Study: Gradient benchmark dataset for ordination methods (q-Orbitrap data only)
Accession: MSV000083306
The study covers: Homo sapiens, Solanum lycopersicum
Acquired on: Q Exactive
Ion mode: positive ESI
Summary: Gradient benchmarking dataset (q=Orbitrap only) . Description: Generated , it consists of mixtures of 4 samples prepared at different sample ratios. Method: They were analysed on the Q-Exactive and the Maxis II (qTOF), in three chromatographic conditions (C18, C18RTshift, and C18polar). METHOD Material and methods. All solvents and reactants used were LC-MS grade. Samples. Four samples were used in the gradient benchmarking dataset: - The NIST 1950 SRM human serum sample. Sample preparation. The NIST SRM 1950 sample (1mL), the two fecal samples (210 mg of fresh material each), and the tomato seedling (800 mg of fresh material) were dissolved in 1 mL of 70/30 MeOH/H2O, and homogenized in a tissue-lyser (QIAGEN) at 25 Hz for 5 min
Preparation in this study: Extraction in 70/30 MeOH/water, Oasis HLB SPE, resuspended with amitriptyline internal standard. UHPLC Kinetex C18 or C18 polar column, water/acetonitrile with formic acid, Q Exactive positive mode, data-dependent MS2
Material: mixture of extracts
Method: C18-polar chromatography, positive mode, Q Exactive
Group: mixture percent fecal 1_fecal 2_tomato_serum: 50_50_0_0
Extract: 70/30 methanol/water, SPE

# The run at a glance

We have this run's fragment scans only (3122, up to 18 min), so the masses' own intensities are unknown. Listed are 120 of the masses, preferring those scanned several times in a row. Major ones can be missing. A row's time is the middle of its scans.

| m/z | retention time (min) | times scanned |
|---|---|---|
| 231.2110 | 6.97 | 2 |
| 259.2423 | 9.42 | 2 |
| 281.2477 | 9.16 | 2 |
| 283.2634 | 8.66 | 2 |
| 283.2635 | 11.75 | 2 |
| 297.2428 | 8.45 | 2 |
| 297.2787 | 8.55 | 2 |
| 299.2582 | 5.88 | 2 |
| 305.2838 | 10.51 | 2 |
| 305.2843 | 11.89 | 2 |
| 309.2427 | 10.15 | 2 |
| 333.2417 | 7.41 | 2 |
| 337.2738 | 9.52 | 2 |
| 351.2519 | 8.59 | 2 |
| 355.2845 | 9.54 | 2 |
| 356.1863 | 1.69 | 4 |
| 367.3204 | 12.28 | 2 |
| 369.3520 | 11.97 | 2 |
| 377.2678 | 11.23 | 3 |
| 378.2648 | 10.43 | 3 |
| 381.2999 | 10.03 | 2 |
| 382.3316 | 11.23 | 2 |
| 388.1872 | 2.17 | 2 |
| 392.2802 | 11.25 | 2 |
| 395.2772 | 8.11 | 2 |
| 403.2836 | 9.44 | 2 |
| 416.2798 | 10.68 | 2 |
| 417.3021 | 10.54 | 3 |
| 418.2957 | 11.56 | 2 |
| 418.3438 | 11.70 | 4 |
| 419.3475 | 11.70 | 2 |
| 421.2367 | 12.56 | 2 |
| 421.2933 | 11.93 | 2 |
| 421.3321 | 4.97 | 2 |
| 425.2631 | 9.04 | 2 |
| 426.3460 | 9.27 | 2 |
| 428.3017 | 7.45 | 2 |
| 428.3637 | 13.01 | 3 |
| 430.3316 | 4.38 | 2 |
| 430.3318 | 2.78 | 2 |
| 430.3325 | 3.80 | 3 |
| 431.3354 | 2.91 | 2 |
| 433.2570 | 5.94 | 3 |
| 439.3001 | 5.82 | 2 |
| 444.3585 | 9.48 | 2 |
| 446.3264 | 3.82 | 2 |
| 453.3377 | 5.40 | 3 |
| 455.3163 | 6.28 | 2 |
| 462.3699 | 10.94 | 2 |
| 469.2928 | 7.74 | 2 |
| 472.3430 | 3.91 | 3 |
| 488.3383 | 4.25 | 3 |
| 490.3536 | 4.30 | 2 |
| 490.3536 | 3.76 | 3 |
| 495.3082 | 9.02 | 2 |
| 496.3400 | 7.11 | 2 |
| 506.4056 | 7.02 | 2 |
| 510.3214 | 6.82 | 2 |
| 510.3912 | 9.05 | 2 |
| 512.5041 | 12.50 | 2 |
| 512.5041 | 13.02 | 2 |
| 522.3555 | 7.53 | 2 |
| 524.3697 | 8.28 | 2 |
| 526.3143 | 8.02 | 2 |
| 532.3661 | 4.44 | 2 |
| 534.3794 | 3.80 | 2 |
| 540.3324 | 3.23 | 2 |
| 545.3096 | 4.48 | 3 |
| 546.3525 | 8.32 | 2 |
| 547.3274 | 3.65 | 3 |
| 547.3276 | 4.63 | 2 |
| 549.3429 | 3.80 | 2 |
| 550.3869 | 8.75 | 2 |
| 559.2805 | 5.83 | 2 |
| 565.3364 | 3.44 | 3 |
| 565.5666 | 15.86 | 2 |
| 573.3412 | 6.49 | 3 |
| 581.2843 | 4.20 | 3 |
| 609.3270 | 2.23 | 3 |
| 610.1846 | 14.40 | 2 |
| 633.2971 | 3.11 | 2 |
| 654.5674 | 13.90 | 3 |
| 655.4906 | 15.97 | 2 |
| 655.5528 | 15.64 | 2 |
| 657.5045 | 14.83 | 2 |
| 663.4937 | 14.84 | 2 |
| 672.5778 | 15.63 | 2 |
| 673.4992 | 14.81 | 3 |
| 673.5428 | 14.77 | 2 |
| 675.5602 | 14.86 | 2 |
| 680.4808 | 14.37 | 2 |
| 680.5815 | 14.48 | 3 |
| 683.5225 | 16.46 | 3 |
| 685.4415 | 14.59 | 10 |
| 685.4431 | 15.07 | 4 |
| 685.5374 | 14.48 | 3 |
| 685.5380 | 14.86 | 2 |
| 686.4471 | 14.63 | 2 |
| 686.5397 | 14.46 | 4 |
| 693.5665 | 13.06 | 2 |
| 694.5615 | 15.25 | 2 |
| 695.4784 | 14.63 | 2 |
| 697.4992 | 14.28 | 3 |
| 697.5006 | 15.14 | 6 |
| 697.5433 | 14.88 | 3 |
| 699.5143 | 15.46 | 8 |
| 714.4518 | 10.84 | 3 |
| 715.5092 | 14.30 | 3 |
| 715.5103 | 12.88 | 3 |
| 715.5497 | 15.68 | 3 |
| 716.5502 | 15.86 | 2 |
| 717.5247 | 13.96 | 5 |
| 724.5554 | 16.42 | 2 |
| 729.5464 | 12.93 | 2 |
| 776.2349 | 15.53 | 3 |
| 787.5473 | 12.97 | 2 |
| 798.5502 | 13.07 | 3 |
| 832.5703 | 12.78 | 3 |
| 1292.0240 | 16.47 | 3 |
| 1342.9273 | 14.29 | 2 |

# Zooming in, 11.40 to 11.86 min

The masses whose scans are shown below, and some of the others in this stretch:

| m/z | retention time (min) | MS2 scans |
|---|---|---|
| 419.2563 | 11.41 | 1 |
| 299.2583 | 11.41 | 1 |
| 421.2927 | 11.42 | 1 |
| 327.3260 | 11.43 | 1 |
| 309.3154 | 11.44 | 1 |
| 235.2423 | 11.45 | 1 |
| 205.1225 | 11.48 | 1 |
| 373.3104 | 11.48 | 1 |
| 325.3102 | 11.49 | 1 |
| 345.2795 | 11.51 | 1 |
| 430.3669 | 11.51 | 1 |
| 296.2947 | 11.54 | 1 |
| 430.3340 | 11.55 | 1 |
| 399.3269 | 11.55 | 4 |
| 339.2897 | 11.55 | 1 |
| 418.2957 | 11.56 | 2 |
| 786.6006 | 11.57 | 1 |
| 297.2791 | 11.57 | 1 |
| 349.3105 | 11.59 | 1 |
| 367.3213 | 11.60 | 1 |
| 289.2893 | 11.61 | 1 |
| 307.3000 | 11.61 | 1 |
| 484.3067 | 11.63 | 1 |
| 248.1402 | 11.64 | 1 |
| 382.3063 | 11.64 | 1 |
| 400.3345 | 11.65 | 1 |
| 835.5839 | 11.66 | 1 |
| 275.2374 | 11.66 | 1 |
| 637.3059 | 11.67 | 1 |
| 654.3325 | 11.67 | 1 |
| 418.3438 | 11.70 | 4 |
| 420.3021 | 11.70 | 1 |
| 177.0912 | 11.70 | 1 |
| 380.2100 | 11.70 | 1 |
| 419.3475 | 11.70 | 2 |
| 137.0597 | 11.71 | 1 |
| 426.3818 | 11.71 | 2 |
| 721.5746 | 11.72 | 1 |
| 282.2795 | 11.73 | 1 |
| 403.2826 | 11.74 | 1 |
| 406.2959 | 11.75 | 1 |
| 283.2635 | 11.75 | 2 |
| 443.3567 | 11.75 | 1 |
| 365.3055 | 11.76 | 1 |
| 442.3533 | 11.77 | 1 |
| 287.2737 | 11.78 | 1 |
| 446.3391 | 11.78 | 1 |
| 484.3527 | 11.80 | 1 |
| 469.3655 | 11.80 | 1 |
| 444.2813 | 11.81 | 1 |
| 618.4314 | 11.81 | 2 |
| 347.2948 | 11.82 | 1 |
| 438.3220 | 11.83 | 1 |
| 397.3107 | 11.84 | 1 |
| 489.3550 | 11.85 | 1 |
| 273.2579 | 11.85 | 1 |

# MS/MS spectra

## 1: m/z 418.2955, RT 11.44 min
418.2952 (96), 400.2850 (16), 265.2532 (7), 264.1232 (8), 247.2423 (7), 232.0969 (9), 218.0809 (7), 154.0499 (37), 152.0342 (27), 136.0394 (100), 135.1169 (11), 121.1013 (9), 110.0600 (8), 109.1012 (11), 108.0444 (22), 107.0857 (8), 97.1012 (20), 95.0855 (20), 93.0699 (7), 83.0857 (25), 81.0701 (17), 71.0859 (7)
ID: The ion is C25H40NO4+. Likely class: Benzene and substituted derivatives.
Peaks:
418.2952 = C25H40NO4+ (precursor)
400.2850 = C25H38NO3+
265.2532 = C18H33O+
264.1232 = C14H18NO4+
247.2423 = C18H31+
232.0969 = C13H14NO3+
218.0809 = C12H12NO3+
154.0499 = C7H8NO3+
152.0342 = C7H6NO3+
136.0394 = C7H6NO2+
110.0600 = C6H8NO+
109.1012 = C8H13+
108.0444 = C6H6NO+
107.0857 = C8H11+
97.1012 = C7H13+
95.0855 = C7H11+
93.0699 = C7H9+
83.0857 = C6H11+
81.0701 = C6H9+
71.0859 = C5H11+

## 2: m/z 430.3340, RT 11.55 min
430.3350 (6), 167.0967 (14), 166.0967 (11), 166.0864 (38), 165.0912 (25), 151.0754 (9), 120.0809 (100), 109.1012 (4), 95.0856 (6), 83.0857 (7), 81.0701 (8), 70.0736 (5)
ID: Ion C27H44NO3+, likely [M+H]+ of C27H43NO3; structure open. Likely class: Carboxylic acids and derivatives.
Peaks:
430.3350 = C27H44NO3+ (precursor)
166.0864 = C9H12NO2+
165.0912 = C10H13O2+
151.0754 = C9H11O2+
120.0809 = C8H10N+
109.1012 = C8H13+
95.0856 = C7H11+
83.0857 = C6H11+
81.0701 = C6H9+

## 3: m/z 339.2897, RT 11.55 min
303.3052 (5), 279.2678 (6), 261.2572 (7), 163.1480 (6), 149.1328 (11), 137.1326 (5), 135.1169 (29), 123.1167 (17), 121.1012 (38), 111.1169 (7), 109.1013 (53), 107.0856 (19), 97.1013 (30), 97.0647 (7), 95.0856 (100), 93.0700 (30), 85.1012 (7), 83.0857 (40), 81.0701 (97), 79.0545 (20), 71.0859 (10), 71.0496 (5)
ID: Ion C21H39O3+, likely [M+H-H2O]+ of C21H40O4; structure open. Likely class: Glycerolipids.
Peaks:
279.2678 = C19H35O+
261.2572 = C19H33+
163.1480 = C12H19+
149.1328 = C11H17+
137.1326 = C10H17+
123.1167 = C9H15+
111.1169 = C8H15+
109.1013 = C8H13+
107.0856 = C8H11+
97.1013 = C7H13+
97.0647 = C6H9O+
95.0856 = C7H11+
93.0700 = C7H9+
85.1012 = C6H13+
83.0857 = C6H11+
81.0701 = C6H9+
79.0545 = C6H7+
71.0859 = C5H11+
71.0496 = C4H7O+

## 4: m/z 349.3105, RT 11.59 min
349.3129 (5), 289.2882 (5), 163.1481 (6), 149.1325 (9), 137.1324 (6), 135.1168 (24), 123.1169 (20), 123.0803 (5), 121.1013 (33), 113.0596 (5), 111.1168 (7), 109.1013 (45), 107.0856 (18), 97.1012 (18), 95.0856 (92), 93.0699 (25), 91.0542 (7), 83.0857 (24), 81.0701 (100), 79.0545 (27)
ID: The ion is C23H41O2+.
Peaks:
349.3129 = C23H41O2+ (precursor)
289.2882 = C21H37+
163.1481 = C12H19+
149.1325 = C11H17+
137.1324 = C10H17+
123.1169 = C9H15+
123.0803 = C8H11O+
113.0596 = C6H9O2+
111.1168 = C8H15+
109.1013 = C8H13+
107.0856 = C8H11+
97.1012 = C7H13+
95.0856 = C7H11+
93.0699 = C7H9+
91.0542 = C7H7+
83.0857 = C6H11+
81.0701 = C6H9+
79.0545 = C6H7+

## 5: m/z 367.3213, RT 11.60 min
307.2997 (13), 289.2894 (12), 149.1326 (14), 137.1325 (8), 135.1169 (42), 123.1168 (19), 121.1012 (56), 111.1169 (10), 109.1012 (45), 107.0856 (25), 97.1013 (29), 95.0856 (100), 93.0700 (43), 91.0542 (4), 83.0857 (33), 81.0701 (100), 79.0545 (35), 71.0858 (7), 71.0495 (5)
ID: The ion is C23H43O3+.
Peaks:
307.2997 = C21H39O+
289.2894 = C21H37+
149.1326 = C11H17+
137.1325 = C10H17+
123.1168 = C9H15+
111.1169 = C8H15+
109.1012 = C8H13+
107.0856 = C8H11+
97.1013 = C7H13+
95.0856 = C7H11+
93.0700 = C7H9+
91.0542 = C7H7+
83.0857 = C6H11+
81.0701 = C6H9+
79.0545 = C6H7+
71.0858 = C5H11+
71.0495 = C4H7O+

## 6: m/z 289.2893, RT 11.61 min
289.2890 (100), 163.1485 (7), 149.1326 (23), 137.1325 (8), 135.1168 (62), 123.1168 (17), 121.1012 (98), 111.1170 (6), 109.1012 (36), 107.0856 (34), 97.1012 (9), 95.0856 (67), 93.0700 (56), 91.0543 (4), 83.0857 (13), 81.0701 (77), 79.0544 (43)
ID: The ion is C21H37+.
Peaks:
289.2890 = C21H37+ (precursor)
163.1485 = C12H19+
149.1326 = C11H17+
137.1325 = C10H17+
123.1168 = C9H15+
111.1170 = C8H15+
109.1012 = C8H13+
107.0856 = C8H11+
97.1012 = C7H13+
95.0856 = C7H11+
93.0700 = C7H9+
91.0543 = C7H7+
83.0857 = C6H11+
81.0701 = C6H9+
79.0544 = C6H7+

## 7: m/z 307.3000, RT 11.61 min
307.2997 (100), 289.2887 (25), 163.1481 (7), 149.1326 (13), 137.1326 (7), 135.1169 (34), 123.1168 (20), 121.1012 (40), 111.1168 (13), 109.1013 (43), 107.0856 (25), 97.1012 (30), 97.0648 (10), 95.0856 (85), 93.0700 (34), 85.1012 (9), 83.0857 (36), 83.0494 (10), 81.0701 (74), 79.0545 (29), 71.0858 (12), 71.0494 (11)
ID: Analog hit: FA 18:1 | [M+H-H2O]+ | delta +42.0470 | +C3H6. Ion formula C21H39O+. Reads as C3H6 more (longer chain). The scaffold is a hypothesis.
Peaks:
307.2997 = C21H39O+ (precursor)
289.2887 = C21H37+
163.1481 = C12H19+
149.1326 = C11H17+
137.1326 = C10H17+
123.1168 = C9H15+
111.1168 = C8H15+
109.1013 = C8H13+
107.0856 = C8H11+
97.1012 = C7H13+
97.0648 = C6H9O+
95.0856 = C7H11+
93.0700 = C7H9+
85.1012 = C6H13+
83.0857 = C6H11+
81.0701 = C6H9+
79.0545 = C6H7+
71.0858 = C5H11+
71.0494 = C4H7O+

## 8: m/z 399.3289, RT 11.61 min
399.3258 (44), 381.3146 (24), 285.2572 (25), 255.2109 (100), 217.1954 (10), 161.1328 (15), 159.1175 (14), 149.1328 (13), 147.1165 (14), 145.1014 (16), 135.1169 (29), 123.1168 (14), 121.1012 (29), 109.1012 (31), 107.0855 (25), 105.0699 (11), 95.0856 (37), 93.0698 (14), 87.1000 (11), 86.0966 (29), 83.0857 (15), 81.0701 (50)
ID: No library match. No formula scored well. Low-mass fragments fit 161.1328 C12H17+, 149.1328 C11H17+, 147.1165 C11H15+, 145.1014 C11H13+, 123.1168 C9H15+, 109.1012 C8H13+, 107.0855 C8H11+, 105.0699 C8H9+, 95.0856 C7H11+, 93.0698 C7H9+, 86.0966 C5H12N+, 83.0857 C6H11+, 81.0701 C6H9+. Commonly read as 86.0966 (leucine or isoleucine immonium), though other structures fit.

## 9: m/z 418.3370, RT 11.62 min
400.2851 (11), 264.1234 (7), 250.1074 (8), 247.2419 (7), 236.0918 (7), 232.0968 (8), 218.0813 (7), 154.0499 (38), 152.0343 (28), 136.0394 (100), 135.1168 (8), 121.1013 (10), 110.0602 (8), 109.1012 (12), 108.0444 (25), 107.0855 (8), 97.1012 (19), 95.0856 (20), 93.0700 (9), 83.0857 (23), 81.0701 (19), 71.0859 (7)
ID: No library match. No formula scored well. Low-mass fragments fit 154.0499 C7H8NO3+, 110.0602 C6H8NO+, 109.1012 C8H13+, 108.0444 C6H6NO+, 107.0855 C8H11+, 97.1012 C7H13+, 95.0856 C7H11+, 93.0700 C7H9+, 83.0857 C6H11+, 81.0701 C6H9+, 71.0859 C5H11+.

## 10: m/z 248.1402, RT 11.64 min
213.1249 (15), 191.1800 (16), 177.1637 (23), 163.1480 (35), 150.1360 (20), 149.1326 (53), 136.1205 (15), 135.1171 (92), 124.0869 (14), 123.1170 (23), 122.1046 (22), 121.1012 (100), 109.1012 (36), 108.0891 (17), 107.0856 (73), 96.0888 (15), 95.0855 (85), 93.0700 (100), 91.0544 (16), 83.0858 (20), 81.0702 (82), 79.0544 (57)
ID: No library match. Ranked ion formulas (unconfirmed): C13H18N3O2+, score 0.11. Low-mass fragments fit 149.1326 C11H17+, 124.0869 C6H10N3+, 123.1170 C9H15+, 109.1012 C8H13+, 107.0856 C8H11+, 95.0855 C7H11+, 93.0700 C7H9+, 91.0544 C7H7+, 83.0858 C6H11+, 81.0702 C6H9+, 79.0544 C6H7+. Commonly read as 91.0544 (benzyl or tropylium), though other structures fit.

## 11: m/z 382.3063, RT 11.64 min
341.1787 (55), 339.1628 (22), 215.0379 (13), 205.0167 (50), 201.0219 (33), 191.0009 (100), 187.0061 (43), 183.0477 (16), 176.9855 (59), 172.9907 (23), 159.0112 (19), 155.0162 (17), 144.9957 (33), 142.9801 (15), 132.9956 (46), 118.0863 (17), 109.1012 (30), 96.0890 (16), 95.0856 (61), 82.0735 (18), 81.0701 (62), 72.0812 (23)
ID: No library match. No formula scored well. Low-mass fragments fit 118.0863 C5H12NO2+, 109.1012 C8H13+, 95.0856 C7H11+, 81.0701 C6H9+, 72.0812 C4H10N+.

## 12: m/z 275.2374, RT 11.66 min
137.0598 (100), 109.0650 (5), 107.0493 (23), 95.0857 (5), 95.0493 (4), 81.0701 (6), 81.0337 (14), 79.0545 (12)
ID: Best ion formula, uncertain: C19H31O+. Much of the strong signal is not assigned to this ion.

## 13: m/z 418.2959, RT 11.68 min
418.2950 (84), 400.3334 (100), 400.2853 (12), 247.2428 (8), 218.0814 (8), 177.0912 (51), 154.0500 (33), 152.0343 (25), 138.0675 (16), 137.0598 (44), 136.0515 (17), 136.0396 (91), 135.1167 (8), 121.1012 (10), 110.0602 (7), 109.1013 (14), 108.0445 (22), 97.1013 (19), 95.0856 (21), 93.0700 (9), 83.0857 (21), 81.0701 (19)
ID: Best ion formula, uncertain: C25H40NO4+. A better scan would help confirm this.
Peaks:
418.2950 = C25H40NO4+ (precursor)
400.2853 = C25H38NO3+
247.2428 = C18H31+
218.0814 = C12H12NO3+
177.0912 = C11H13O2+
154.0500 = C7H8NO3+
152.0343 = C7H6NO3+
138.0675 = C8H10O2+•
137.0598 = C8H9O2+
136.0515 = C8H8O2+•
136.0396 = C7H6NO2+
110.0602 = C6H8NO+
109.1013 = C8H13+
108.0445 = C6H6NO+
97.1013 = C7H13+
95.0856 = C7H11+
93.0700 = C7H9+
83.0857 = C6H11+
81.0701 = C6H9+

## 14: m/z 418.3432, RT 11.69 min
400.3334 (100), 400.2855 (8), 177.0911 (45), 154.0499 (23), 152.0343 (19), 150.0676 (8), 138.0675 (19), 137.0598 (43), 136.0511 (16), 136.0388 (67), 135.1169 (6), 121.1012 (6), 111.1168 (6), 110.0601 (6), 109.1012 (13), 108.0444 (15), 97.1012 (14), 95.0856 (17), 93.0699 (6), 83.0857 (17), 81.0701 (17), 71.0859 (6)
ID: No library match. No formula scored well. Mass differences fit H2O to 400.3334. Low-mass fragments fit 154.0499 C7H8NO3+, 137.0598 C8H9O2+, 111.1168 C8H15+, 110.0601 C6H8NO+, 109.1012 C8H13+, 108.0444 C6H6NO+, 97.1012 C7H13+, 95.0856 C7H11+, 93.0699 C7H9+, 83.0857 C6H11+, 81.0701 C6H9+, 71.0859 C5H11+.

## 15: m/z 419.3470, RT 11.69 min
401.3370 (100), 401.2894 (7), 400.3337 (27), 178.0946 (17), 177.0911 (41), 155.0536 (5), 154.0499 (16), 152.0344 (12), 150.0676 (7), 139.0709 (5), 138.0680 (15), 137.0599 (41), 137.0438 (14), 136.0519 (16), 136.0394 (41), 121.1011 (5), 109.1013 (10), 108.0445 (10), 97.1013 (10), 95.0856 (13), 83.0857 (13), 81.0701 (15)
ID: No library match. No formula scored well. Mass differences fit H2O to 401.3370. Low-mass fragments fit 154.0499 C7H8NO3+, 137.0599 C8H9O2+, 109.1013 C8H13+, 108.0445 C6H6NO+, 97.1013 C7H13+, 95.0856 C7H11+, 83.0857 C6H11+, 81.0701 C6H9+.

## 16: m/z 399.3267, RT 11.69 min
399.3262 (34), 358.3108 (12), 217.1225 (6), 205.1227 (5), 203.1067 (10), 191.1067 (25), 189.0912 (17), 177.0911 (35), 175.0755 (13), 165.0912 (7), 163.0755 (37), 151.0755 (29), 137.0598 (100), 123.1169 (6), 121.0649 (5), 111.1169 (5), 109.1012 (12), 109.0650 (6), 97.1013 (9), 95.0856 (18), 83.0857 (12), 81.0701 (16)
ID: Ion C27H43O2+, likely [M+H]+ of C27H42O2; structure open. Likely class: Prenol lipids.
Peaks:
399.3262 = C27H43O2+ (precursor)
217.1225 = C14H17O2+
205.1227 = C13H17O2+
203.1067 = C13H15O2+
191.1067 = C12H15O2+
189.0912 = C12H13O2+
177.0911 = C11H13O2+
175.0755 = C11H11O2+
165.0912 = C10H13O2+
163.0755 = C10H11O2+
151.0755 = C9H11O2+
137.0598 = C8H9O2+
123.1169 = C9H15+
121.0649 = C8H9O+
111.1169 = C8H15+
109.1012 = C8H13+
109.0650 = C7H9O+
97.1013 = C7H13+
95.0856 = C7H11+
83.0857 = C6H11+
81.0701 = C6H9+

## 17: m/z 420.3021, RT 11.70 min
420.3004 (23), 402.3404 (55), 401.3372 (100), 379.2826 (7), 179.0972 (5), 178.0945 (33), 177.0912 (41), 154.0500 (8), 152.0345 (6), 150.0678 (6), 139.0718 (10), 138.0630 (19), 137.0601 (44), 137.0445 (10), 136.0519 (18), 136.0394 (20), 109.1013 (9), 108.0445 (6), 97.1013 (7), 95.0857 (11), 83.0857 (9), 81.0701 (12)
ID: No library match. No formula scored well. Low-mass fragments fit 154.0500 C7H8NO3+, 137.0601 C8H9O2+, 109.1013 C8H13+, 108.0445 C6H6NO+, 97.1013 C7H13+, 95.0857 C7H11+, 83.0857 C6H11+, 81.0701 C6H9+.

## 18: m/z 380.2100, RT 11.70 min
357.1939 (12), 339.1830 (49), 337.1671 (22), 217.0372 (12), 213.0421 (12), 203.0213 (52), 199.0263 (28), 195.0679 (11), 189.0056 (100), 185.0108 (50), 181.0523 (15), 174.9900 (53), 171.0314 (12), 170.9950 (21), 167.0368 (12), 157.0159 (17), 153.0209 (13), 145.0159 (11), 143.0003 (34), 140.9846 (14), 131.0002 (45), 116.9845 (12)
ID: Reads as metal adduct ion.

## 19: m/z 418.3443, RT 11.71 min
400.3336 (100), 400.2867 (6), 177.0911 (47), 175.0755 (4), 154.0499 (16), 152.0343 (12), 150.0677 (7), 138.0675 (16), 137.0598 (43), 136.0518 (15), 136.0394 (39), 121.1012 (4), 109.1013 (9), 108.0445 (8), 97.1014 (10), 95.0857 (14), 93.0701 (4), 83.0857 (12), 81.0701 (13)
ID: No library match. Ranked ion formulas (unconfirmed): C25H44N3O2+, score 0.13. Mass differences fit H2O to 400.3336. Low-mass fragments fit 154.0499 C7H8NO3+, 137.0598 C8H9O2+, 109.1013 C8H13+, 108.0445 C6H6NO+, 97.1014 C7H13+, 95.0857 C7H11+, 83.0857 C6H11+, 81.0701 C6H9+.

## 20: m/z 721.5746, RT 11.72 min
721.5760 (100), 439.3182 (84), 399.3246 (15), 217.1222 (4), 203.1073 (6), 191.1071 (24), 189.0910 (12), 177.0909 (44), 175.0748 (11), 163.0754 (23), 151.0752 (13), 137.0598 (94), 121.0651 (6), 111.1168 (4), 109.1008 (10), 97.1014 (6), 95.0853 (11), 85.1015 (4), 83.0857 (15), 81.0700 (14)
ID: Best ion formula, uncertain: C45H78NaO5+.
Peaks:
721.5760 = C45H78NaO5+ (precursor)
439.3182 = C27H44NaO3+
217.1222 = C14H17O2+
203.1073 = C13H15O2+
191.1071 = C12H15O2+
189.0910 = C12H13O2+
177.0909 = C11H13O2+
175.0748 = C11H11O2+
163.0754 = C10H11O2+
151.0752 = C9H11O2+
137.0598 = C8H9O2+
121.0651 = C8H9O+
111.1168 = C8H15+
109.1008 = C8H13+
97.1014 = C7H13+
95.0853 = C7H11+
85.1015 = C6H13+
83.0857 = C6H11+
81.0700 = C6H9+

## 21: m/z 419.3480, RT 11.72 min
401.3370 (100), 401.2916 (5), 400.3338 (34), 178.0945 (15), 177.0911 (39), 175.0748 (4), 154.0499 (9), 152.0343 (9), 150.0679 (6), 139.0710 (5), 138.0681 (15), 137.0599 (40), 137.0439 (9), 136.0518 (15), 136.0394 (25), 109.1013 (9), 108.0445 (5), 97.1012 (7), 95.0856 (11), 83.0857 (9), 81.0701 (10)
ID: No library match. Ranked ion formulas (unconfirmed): C22H47N2O5+, score 0.77. Top candidate: [M+H]+ of C22H46N2O5. Under C22H47N2O5+: peaks explained: 401.3370 C22H45N2O4+, 177.0911 C11H13O2+, 175.0748 C11H11O2+, 154.0499 C7H8NO3+, 137.0599 C8H9O2+, 136.0394 C7H6NO2+, 109.1013 C8H13+, 108.0445 C6H6NO+, 97.1012 C7H13+, 95.0856 C7H11+, 83.0857 C6H11+, 81.0701 C6H9+. Mass differences fit H2O to 401.3370.

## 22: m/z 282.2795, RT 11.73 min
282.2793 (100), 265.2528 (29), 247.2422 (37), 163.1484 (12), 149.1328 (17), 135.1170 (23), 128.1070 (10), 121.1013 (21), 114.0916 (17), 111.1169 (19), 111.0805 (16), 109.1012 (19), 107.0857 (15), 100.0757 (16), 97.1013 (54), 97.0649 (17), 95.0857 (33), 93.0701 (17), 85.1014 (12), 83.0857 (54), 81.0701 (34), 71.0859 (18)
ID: A weak lead: FA 18:1 amide, C18H35NO, [M+H]+.
Peaks:
282.2793 = C18H36NO+ (precursor)
265.2528 = C18H33O+
247.2422 = C18H31+
149.1328 = C11H17+
128.1070 = C7H14NO+
114.0916 = C6H12NO+
111.1169 = C8H15+
111.0805 = C7H11O+
109.1012 = C8H13+
107.0857 = C8H11+
100.0757 = C5H10NO+
97.1013 = C7H13+
97.0649 = C6H9O+
95.0857 = C7H11+
93.0701 = C7H9+
85.1014 = C6H13+
83.0857 = C6H11+
81.0701 = C6H9+
71.0859 = C5H11+

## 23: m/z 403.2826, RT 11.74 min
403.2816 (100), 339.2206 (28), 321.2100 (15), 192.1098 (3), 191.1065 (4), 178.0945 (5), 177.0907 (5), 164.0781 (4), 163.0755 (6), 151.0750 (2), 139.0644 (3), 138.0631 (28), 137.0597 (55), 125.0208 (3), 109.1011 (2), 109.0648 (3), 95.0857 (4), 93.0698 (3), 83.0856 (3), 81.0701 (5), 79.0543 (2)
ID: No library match. No formula scored well. Low-mass fragments fit 109.0648 C7H9O+, 95.0857 C7H11+, 81.0701 C6H9+.

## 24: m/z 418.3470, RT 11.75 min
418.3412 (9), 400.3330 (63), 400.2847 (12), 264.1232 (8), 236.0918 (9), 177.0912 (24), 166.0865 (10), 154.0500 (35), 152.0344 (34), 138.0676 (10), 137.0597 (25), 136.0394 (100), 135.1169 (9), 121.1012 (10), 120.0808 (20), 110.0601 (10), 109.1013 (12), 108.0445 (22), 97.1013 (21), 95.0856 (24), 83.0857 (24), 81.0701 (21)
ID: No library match. No formula scored well. Low-mass fragments fit 166.0865 C9H12NO2+, 154.0500 C7H8NO3+, 120.0808 C8H10N+, 110.0601 C6H8NO+, 109.1013 C8H13+, 108.0445 C6H6NO+, 97.1013 C7H13+, 95.0856 C7H11+, 83.0857 C6H11+, 81.0701 C6H9+. Commonly read as 120.0808 (phenylalanine immonium), though other structures fit.

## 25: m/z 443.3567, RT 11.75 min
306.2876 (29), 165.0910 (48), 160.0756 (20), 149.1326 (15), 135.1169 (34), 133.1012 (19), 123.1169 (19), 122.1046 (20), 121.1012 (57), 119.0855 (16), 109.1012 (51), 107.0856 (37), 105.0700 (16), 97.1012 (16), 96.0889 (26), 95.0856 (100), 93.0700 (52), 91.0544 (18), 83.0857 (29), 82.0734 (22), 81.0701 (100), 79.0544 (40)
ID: The ion is C25H48NO5+. The selected precursor is its M+1 isotope peak.

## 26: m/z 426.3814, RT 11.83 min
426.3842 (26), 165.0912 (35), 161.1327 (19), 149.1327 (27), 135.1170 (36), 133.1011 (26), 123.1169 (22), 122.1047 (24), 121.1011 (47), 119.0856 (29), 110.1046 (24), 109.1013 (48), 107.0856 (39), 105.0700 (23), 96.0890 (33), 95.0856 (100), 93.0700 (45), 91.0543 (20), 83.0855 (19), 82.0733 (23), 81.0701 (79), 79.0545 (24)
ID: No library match. No formula scored well. Low-mass fragments fit 165.0912 C10H13O2+, 161.1327 C12H17+, 149.1327 C11H17+, 133.1011 C10H13+, 123.1169 C9H15+, 119.0856 C9H11+, 109.1013 C8H13+, 107.0856 C8H11+, 105.0700 C8H9+, 95.0856 C7H11+, 93.0700 C7H9+, 91.0543 C7H7+, 83.0855 C6H11+, 81.0701 C6H9+, 79.0545 C6H7+. Commonly read as 91.0543 (benzyl or tropylium), though other structures fit.

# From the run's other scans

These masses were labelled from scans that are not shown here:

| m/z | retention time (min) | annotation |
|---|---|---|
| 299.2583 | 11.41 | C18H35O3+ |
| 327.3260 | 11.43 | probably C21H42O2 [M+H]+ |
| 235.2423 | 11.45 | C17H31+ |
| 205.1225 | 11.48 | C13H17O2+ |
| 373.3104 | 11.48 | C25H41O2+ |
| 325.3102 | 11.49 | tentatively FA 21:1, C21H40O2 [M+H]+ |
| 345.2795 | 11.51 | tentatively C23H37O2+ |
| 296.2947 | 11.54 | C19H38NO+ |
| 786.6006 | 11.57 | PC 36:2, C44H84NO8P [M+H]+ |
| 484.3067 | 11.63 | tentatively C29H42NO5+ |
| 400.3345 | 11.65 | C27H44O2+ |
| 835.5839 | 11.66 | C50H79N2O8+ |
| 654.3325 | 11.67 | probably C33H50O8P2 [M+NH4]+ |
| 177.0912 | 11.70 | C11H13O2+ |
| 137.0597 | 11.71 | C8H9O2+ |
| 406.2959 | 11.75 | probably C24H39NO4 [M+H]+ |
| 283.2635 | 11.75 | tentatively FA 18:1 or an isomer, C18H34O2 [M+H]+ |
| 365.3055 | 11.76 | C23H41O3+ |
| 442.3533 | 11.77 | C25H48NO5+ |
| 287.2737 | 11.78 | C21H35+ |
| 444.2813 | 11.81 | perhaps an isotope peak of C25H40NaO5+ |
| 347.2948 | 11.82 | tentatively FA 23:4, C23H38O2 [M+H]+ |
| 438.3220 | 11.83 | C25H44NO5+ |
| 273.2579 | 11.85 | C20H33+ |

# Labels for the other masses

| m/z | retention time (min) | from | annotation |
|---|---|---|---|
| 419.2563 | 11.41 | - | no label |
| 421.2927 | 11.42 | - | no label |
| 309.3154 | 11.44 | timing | probably [M+H-H2O]+ of the molecule that gives 327.3260 (C21H42O2) |
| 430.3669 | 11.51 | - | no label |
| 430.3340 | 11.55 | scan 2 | probably C27H43NO3 [M+H]+ |
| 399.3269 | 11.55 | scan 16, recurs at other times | probably C27H42O2 [M+H]+ (perhaps background, or a peak's tail) |
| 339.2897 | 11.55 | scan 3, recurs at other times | probably C21H40O4 [M+H-H2O]+ (perhaps background, or a peak's tail) |
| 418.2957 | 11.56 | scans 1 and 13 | C25H40NO4+ |
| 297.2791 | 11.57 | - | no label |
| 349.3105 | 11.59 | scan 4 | C23H41O2+ |
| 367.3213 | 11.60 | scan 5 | C23H43O3+ |
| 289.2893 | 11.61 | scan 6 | C21H37+ |
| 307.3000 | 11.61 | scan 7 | C21H39O+ |
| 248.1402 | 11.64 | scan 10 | no label |
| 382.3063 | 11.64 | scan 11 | no label |
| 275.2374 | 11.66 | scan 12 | tentatively C19H31O+ (the spectrum may be mixed) |
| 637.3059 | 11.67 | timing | probably [M+H]+ of the molecule that gives 654.3325 (C33H50O8P2) |
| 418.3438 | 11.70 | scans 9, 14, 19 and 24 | no label |
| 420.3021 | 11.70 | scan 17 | no label |
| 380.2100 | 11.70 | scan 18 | probably a metal adduct ion |
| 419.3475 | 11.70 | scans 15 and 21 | no label |
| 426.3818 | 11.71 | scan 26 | no label |
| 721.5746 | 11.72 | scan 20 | tentatively C45H78NaO5+ |
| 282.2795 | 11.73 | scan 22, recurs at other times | tentatively FA 18:1 amide, C18H35NO [M+H]+, usually a lab contaminant (perhaps background, or a peak's tail) |
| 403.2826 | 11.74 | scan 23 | no label |
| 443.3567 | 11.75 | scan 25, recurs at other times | perhaps an isotope peak of C25H48NO5+ (perhaps background, or a peak's tail) |
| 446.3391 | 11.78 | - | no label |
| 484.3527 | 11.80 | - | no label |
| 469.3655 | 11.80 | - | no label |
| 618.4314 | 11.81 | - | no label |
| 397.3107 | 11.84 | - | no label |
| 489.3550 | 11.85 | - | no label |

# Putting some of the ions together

- At 11.43 min, 2 masses probably come from one molecule, C21H42O2: 327.3260 [M+H]+ and 309.3154 [M+H-H2O]+.
- At 11.67 min, 2 masses probably come from one molecule, C33H50O8P2: 654.3325 [M+NH4]+ and 637.3059 [M+H]+.